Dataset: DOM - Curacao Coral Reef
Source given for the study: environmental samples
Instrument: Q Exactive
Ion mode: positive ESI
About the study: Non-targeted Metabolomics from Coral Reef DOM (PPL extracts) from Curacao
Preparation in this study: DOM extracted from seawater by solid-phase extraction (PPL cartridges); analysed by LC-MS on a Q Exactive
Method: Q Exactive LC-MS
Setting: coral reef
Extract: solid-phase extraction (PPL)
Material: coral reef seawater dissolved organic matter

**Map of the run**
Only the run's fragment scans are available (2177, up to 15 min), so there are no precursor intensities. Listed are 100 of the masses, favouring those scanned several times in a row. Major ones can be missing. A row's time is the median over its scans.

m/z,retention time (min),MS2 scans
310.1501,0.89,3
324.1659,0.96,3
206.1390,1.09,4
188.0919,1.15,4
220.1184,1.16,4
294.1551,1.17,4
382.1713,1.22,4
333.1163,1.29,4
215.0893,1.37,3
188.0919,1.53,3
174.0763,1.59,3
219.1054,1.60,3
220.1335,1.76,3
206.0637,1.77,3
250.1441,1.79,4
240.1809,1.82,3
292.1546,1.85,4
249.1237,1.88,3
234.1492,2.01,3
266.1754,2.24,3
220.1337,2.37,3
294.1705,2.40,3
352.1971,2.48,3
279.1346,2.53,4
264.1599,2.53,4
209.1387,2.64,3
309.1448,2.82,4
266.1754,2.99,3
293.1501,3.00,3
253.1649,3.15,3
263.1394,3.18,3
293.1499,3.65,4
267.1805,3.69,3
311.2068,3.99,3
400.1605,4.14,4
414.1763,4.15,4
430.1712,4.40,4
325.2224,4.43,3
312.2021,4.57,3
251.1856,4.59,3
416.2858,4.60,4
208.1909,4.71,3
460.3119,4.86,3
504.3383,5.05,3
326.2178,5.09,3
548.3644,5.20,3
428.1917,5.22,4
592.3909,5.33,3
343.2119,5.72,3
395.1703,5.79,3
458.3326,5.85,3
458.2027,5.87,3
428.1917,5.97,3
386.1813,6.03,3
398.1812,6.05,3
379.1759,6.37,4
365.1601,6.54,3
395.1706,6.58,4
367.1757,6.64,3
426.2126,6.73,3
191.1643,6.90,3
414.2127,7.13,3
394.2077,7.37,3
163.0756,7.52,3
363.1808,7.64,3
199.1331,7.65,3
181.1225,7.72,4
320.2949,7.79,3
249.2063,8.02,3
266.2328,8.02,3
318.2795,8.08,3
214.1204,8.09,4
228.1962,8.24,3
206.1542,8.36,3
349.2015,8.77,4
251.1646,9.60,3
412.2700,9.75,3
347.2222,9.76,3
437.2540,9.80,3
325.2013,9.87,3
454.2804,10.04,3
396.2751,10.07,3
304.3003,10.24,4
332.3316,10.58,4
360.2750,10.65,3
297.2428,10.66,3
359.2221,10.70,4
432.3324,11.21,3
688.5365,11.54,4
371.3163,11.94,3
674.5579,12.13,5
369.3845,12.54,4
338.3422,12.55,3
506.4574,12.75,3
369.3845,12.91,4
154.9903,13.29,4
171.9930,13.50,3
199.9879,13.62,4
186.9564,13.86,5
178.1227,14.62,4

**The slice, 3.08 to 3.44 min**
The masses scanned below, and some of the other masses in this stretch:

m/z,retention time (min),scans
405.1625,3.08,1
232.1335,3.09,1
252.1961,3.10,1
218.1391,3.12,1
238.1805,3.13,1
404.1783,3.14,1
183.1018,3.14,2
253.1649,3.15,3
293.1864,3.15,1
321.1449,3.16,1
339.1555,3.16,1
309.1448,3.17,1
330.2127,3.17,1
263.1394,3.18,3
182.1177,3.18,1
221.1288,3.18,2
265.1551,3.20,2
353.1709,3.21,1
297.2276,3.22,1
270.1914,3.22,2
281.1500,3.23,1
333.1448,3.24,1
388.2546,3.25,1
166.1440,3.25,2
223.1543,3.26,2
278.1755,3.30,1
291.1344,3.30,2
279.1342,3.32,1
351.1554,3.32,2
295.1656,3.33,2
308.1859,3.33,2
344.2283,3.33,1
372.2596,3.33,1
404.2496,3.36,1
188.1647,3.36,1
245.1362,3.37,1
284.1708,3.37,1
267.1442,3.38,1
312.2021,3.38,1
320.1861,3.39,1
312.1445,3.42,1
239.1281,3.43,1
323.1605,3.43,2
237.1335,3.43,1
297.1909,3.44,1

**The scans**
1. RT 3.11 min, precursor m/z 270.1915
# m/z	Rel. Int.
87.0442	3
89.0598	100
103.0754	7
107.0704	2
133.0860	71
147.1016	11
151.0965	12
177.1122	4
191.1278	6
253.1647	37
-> C11H28NO6+; most likely C11H24O6 as [M+NH4]+. No structure assigned. Estimated probability 0.98. Class: Organooxygen compounds.
Peak assignments:
  253.1647: C11H25O6+
  191.1278: C9H19O4+
  151.0965: C6H15O4+
  147.1016: C7H15O3+
  133.0860: C6H13O3+
  103.0754: C5H11O2+
  89.0598: C4H9O2+
Ranked candidates for C11H24O6 [M+NH4]+:
  CC(CO)OCCOCCOCCOCCO (in silico), p=0.10
  CC(O)COCCOCCOCCOCCO, p=0.10
  2,5,8,11,14-Pentaoxahexadecan-16-ol, COCCOCCOCCOCCOCCO, p=0.07
  not listed, p=0.73

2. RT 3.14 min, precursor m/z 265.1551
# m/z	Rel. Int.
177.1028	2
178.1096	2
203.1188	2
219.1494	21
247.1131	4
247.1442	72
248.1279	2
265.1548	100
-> The ion is C14H21N2O3+. Estimated probability 1.00.
Peak assignments:
  265.1548: C14H21N2O3+ (precursor)
  247.1442: C14H19N2O2+
  219.1494: C13H19N2O+

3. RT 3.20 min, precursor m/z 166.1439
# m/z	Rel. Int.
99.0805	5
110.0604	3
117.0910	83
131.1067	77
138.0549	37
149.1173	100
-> C7H20NO3+; most likely C7H16O3 as [M+NH4]+. No structure assigned. Estimated probability 0.95.
Peak assignments:
  149.1173: C7H17O3+
  131.1067: C7H15O2+
  117.0910: C6H13O2+
  99.0805: C6H11O+

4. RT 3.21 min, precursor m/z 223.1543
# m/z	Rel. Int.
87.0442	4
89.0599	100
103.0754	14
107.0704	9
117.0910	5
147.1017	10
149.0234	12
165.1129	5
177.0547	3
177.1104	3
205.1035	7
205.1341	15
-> C10H23O5+; most likely C10H22O5 as [M+H]+. No structure assigned. Estimated probability 0.99. Class: Organooxygen compounds.
Peak assignments:
  165.1129: C7H17O4+
  147.1017: C7H15O3+
  117.0910: C6H13O2+
  107.0704: C4H11O3+
  103.0754: C5H11O2+
  89.0599: C4H9O2+
  87.0442: C4H7O2+
Ranked candidates for C10H22O5 [M+H]+:
  CC(O)COC(C)COCCOCCO (in silico), p=0.16
  2-[2-[2-(2-hydroxyethoxy)ethoxy]propoxy]propan-1-ol, CC(CO)OCC(C)OCCOCCO, p=0.08
  CC(CO)OC(C)COCCOCCO (in silico), p=0.03
  not listed, p=0.73

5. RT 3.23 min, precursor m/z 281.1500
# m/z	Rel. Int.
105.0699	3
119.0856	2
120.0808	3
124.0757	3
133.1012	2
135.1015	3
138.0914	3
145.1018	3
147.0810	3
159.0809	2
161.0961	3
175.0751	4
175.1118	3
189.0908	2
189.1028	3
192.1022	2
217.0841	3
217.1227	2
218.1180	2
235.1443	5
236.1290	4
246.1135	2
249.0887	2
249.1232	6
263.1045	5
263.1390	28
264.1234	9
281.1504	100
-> The ion is C14H21N2O4+. Estimated probability 0.99.
Peak assignments:
  281.1504: C14H21N2O4+ (precursor)
  264.1234: C14H18NO4+
  263.1390: C14H19N2O3+
  249.1232: C13H17N2O3+
  246.1135: C14H16NO3+
  236.1290: C13H18NO3+
  235.1443: C13H19N2O2+
  218.1180: C13H16NO2+
  192.1022: C11H14NO2+
  189.1028: C11H13N2O+
  189.0908: C12H13O2+
  175.1118: C12H15O+
  175.0751: C11H11O2+
  161.0961: C11H13O+
  159.0809: C11H11O+
  147.0810: C10H11O+
  145.1018: C11H13+
  138.0914: C8H12NO+
  135.1015: C6H15O3+
  133.1012: C10H13+
  124.0757: C7H10NO+
  120.0808: C8H10N+
  119.0856: C9H11+
  105.0699: C8H9+

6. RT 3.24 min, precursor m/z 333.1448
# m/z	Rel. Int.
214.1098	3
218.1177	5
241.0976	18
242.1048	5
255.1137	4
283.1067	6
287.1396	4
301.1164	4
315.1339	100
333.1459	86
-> The ion is C17H21N2O5+. Estimated probability 1.00.
Peak assignments:
  333.1459: C17H21N2O5+ (precursor)
  315.1339: C17H19N2O4+
  255.1137: C15H15N2O2+
  241.0976: C14H13N2O2+
  218.1177: C13H16NO2+

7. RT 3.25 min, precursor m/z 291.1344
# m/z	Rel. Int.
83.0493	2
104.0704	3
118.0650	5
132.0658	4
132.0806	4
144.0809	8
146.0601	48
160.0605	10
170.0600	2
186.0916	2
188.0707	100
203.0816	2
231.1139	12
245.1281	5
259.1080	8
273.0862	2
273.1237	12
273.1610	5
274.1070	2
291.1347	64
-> The ion is C15H19N2O4+. Estimated probability 1.00.
Peak assignments:
  291.1347: C15H19N2O4+ (precursor)
  273.1237: C15H17N2O3+
  259.1080: C14H15N2O3+
  245.1281: C14H17N2O2+
  231.1139: C13H15N2O2+
  188.0707: C11H10NO2+
  160.0605: C6H10NO4+
  146.0601: C9H8NO+
  144.0809: C10H10N+
  132.0806: C9H10N+
  118.0650: C8H8N+

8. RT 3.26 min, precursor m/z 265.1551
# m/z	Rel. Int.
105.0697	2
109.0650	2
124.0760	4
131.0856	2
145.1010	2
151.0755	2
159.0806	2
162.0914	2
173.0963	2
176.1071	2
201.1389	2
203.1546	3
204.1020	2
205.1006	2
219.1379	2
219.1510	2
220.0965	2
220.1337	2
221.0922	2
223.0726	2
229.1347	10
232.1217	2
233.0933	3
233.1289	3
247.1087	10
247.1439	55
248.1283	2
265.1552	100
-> The ion is C14H21N2O3+. Estimated probability 1.00.
Peak assignments:
  265.1552: C14H21N2O3+ (precursor)
  247.1439: C14H19N2O2+
  233.1289: C13H17N2O2+
  220.0965: C12H14NO3+
  203.1546: C13H19N2+
  124.0760: C7H10NO+

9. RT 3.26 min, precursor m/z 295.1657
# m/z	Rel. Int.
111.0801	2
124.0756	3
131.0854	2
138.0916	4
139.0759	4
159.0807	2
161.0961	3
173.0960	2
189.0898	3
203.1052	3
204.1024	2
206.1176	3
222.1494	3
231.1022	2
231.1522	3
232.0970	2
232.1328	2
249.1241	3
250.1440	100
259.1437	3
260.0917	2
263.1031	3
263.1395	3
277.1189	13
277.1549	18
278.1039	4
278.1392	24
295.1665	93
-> The ion is C15H23N2O4+. Estimated probability 0.99.
Peak assignments:
  295.1665: C15H23N2O4+ (precursor)
  278.1392: C15H20NO4+
  277.1549: C15H21N2O3+
  250.1440: C14H20NO3+
  139.0759: C8H11O2+
  138.0916: C8H12NO+

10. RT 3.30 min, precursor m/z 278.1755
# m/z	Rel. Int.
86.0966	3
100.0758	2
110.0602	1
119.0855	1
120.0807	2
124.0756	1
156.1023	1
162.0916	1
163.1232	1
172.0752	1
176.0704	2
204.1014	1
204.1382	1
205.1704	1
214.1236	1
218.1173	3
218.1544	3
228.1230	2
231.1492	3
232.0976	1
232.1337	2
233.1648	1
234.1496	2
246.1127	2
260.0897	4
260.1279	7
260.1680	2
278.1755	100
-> Tentative composition C16H24NO3+. Estimated probability 0.81.
Peak assignments:
  278.1755: C16H24NO3+ (precursor)
  234.1496: C14H20NO2+
  232.1337: C14H18NO2+
  218.1544: C14H20NO+
  218.1173: C13H16NO2+
  214.1236: C14H16NO+
  204.1382: C13H18NO+
  204.1014: C12H14NO2+
  176.0704: C10H10NO2+
  162.0916: C10H12NO+
  156.1023: C8H14NO2+
  124.0756: C7H10NO+
  120.0807: C8H10N+
  119.0855: C9H11+
  110.0602: C6H8NO+
  100.0758: C5H10NO+
  86.0966: C5H12N+

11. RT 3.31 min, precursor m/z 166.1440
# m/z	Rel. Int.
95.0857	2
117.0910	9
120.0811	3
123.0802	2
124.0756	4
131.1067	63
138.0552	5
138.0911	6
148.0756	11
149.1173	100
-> C7H20NO3+; most likely C7H16O3 as [M+NH4]+. No structure assigned. Estimated probability 0.93.
Peak assignments:
  149.1173: C7H17O3+
  131.1067: C7H15O2+
  117.0910: C6H13O2+

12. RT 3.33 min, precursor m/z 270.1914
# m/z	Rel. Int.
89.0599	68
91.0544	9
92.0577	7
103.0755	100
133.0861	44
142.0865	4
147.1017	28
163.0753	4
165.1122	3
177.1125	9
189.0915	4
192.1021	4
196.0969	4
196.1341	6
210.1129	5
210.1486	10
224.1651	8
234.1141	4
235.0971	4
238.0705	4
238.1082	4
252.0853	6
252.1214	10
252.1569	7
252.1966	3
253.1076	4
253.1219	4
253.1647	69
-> C11H24O6, seen as [M+NH4]+; assigned to 2,5,8,11,14-Pentaoxahexadecan-16-ol, COCCOCCOCCOCCOCCO. Estimated probability 0.91. Class: Organooxygen compounds.
Peak assignments:
  253.1647: C11H25O6+
  177.1125: C8H17O4+
  147.1017: C7H15O3+ from *CCOCCOCCOC
  133.0861: C6H13O3+
  103.0755: C5H11O2+ from *CCOCCOC
  91.0544: C7H7+
  89.0599: C4H9O2+
Ranked candidates for C11H24O6 [M+NH4]+:
  2,5,8,11,14-Pentaoxahexadecan-16-ol, COCCOCCOCCOCCOCCO, p=0.91
  not listed, p=0.09

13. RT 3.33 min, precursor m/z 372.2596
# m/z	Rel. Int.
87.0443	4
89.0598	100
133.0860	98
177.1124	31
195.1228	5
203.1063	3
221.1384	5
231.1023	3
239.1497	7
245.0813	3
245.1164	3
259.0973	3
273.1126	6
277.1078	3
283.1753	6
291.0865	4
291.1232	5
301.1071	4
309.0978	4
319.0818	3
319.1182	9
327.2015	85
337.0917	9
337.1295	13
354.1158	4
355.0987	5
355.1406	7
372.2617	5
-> C16H38NO8+; most likely C16H34O8 as [M+NH4]+. No structure assigned. Estimated probability 0.95. Class: Organooxygen compounds.
Peak assignments:
  372.2617: C16H38NO8+ (precursor)
  327.2015: C14H31O8+
  283.1753: C12H27O7+
  239.1497: C10H23O6+
  195.1228: C8H19O5+
  177.1124: C8H17O4+
  133.0860: C6H13O3+
  89.0598: C4H9O2+
Ranked candidates for C16H34O8 [M+NH4]+:
  CCOCCOCCOCCOCCOCCOCCOCCO, p=0.20
  not listed, p=0.80

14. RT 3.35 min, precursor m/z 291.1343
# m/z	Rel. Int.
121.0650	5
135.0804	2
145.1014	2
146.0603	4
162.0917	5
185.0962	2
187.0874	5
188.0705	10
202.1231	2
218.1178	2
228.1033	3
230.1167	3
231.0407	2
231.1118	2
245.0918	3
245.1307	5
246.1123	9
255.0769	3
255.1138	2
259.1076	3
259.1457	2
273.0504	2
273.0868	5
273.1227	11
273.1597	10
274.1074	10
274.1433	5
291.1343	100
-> The ion is C15H19N2O4+. Estimated probability 0.99.
Peak assignments:
  291.1343: C15H19N2O4+ (precursor)
  274.1074: C15H16NO4+
  273.1227: C15H17N2O3+
  259.1076: C14H15N2O3+
  255.1138: C15H15N2O2+
  246.1123: C14H16NO3+
  245.0918: C13H13N2O3+
  218.1178: C13H16NO2+
  202.1231: C13H16NO+
  188.0705: C11H10NO2+
  187.0874: C11H11N2O+
  185.0962: C13H13O+
  162.0917: C10H12NO+
  146.0603: C9H8NO+
  145.1014: C11H13+
  135.0804: C9H11O+
  121.0650: C8H9O+

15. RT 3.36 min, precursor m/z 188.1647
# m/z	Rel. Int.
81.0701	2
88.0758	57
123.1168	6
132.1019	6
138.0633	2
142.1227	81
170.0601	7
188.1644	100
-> The ion is C10H22NO2+. Estimated probability 1.00.
Peak assignments:
  188.1644: C10H22NO2+ (precursor)
  142.1227: C8H16NO+
  132.1019: C6H14NO2+
  123.1168: C9H15+
  88.0758: C4H10NO+

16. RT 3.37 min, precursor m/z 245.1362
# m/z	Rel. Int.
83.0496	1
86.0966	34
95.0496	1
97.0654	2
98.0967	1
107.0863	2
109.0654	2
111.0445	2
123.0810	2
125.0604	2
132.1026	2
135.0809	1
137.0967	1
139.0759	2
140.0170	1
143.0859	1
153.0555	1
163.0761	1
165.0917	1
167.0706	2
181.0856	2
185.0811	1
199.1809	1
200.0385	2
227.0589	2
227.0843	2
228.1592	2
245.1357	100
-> Fragments with one fitting formula: 86.0966 C5H12N+. No formula scored well. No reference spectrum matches.

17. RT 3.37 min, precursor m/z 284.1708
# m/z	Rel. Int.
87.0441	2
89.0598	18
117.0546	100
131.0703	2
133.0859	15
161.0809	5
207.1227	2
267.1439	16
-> [M+NH4]+ of C11H22O7; best candidate, uncertain: COC(=O)COCCOCCOCCOCCO. Estimated probability 0.69. Class: Carboxylic acids and derivatives.
Peak assignments:
  267.1439: C11H23O7+
  133.0859: C6H13O3+
  117.0546: C5H9O3+
  89.0598: C4H9O2+
Ranked candidates for C11H22O7 [M+NH4]+:
  COC(=O)COCCOCCOCCOCCO, p=0.69
  not listed, p=0.31

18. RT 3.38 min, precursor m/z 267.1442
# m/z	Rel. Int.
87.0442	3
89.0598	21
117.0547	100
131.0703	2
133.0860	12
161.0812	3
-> Elutes with scan 17, and together they fit one molecule, C11H22O7, as [M+NH4]+ there and [M+H]+ here. The ion is then C11H23O7+.
Peak assignments:
  133.0860: C6H13O3+
  117.0547: C5H9O3+
  89.0598: C4H9O2+
Ranked candidates for C11H22O7 [M+H]+:
  COC(=O)COCCOCCOCCOCCO, p=0.37
  not listed, p=0.63

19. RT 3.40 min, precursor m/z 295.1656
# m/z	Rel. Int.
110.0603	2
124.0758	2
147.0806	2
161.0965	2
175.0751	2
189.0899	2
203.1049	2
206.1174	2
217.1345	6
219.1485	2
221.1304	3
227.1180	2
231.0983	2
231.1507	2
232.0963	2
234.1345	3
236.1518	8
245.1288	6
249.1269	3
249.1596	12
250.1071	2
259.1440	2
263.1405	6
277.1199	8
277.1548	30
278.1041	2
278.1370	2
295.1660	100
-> The ion is C15H23N2O4+. Estimated probability 0.98.
Peak assignments:
  295.1660: C15H23N2O4+ (precursor)
  277.1548: C15H21N2O3+
  259.1440: C15H19N2O2+
  250.1071: C13H16NO4+
  249.1596: C14H21N2O2+
  245.1288: C14H17N2O2+
  236.1518: C13H20N2O2+•
  232.0963: C13H14NO3+
  227.1180: C14H15N2O+
  219.1485: C13H19N2O+
  217.1345: C13H17N2O+
  206.1174: C12H16NO2+
  175.0751: C11H11O2+
  161.0965: C11H13O+
  147.0806: C10H11O+
  124.0758: C7H10NO+
  110.0603: C6H8NO+

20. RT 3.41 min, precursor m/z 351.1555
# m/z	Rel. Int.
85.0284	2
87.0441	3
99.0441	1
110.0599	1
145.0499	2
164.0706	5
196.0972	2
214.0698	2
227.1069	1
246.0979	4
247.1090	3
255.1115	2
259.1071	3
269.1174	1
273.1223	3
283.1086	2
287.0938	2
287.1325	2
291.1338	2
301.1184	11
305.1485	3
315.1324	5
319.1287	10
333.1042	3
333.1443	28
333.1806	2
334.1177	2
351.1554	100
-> The ion is C17H23N2O6+. Estimated probability 0.95.
Peak assignments:
  351.1554: C17H23N2O6+ (precursor)
  333.1443: C17H21N2O5+
  319.1287: C16H19N2O5+
  301.1184: C16H17N2O4+
  291.1338: C15H19N2O4+
  283.1086: C16H15N2O3+
  259.1071: C14H15N2O3+
  246.0979: C10H16NO6+
  227.1069: C15H15O2+
  196.0972: C10H14NO3+
  164.0706: C9H10NO2+
  145.0499: C6H9O4+
  110.0599: C6H8NO+
  99.0441: C5H7O2+
  87.0441: C4H7O2+
  85.0284: C4H5O2+

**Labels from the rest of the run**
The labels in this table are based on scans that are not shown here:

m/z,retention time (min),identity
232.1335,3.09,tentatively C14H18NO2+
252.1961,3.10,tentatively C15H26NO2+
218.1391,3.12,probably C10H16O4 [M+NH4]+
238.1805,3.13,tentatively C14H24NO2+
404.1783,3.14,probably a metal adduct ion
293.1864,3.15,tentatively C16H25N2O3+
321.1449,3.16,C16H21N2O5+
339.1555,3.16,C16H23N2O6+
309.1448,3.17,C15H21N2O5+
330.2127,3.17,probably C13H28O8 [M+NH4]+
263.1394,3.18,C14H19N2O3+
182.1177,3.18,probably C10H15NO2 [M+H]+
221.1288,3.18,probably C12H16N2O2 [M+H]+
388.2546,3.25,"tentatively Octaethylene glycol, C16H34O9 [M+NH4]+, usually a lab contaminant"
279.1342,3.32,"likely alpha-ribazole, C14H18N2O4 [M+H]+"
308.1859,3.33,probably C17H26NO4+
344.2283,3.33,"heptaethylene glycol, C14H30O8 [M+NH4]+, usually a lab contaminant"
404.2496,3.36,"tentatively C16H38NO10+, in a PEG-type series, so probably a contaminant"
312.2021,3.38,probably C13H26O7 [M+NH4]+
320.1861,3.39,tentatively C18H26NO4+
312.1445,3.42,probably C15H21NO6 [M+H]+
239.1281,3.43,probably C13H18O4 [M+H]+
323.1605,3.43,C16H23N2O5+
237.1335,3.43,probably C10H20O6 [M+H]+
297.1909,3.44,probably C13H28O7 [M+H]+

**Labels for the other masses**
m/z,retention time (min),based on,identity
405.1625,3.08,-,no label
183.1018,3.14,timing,probably [M+H-H2O]+ of the molecule that gives 218.1391 (C10H16O4)
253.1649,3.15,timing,"probably [M+H]+ of the molecule that gives 270.1914 (2,5,8,11,14-Pentaoxahexadecan-16-ol), usually a lab contaminant"
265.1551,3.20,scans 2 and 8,C14H21N2O3+
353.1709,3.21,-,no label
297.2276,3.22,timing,probably [2M+H]+ of the molecule that gives 166.1440 (C7H16O3)
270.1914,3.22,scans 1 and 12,"2,5,8,11,14-Pentaoxahexadecan-16-ol, C11H24O6 [M+NH4]+, usually a lab contaminant"
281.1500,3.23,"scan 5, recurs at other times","C14H21N2O4+ (perhaps background, or a peak's tail)"
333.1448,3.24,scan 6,C17H21N2O5+
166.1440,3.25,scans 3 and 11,probably C7H16O3 [M+NH4]+
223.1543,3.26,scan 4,"probably C10H22O5 [M+H]+, in a PEG-type series, so probably a contaminant"
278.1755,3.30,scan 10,tentatively C16H24NO3+
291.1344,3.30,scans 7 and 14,C15H19N2O4+
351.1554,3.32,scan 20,C17H23N2O6+
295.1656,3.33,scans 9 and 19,C15H23N2O4+
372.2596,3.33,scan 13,"probably C16H34O8 [M+NH4]+, in a PEG-type series, so probably a contaminant"
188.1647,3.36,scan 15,C10H22NO2+
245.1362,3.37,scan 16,no label
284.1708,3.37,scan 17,"tentatively COC(=O)COCCOCCOCCOCCO, C11H22O7 [M+NH4]+, usually a lab contaminant"
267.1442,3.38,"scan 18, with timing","probably [M+H]+ of the molecule that gives 284.1708 (tentatively COC(=O)COCCOCCOCCOCCO), usually a lab contaminant"

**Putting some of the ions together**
- At 3.12 min, 2 masses probably come from one molecule, C10H16O4: 218.1391 [M+NH4]+ and 183.1018 [M+H-H2O]+.
- At 3.22 min, 2 masses probably come from one molecule, 2,5,8,11,14-Pentaoxahexadecan-16-ol (C11H24O6), usually a lab contaminant: 270.1914 [M+NH4]+ and 253.1649 [M+H]+.
- At 3.25 min, 2 masses probably come from one molecule, C7H16O3: 166.1440 [M+NH4]+ and 297.2276 [2M+H]+.
- At 3.37 min, 2 masses probably come from one molecule, tentatively COC(=O)COCCOCCOCCOCCO (C11H22O7), usually a lab contaminant: 284.1708 [M+NH4]+ and 267.1442 [M+H]+.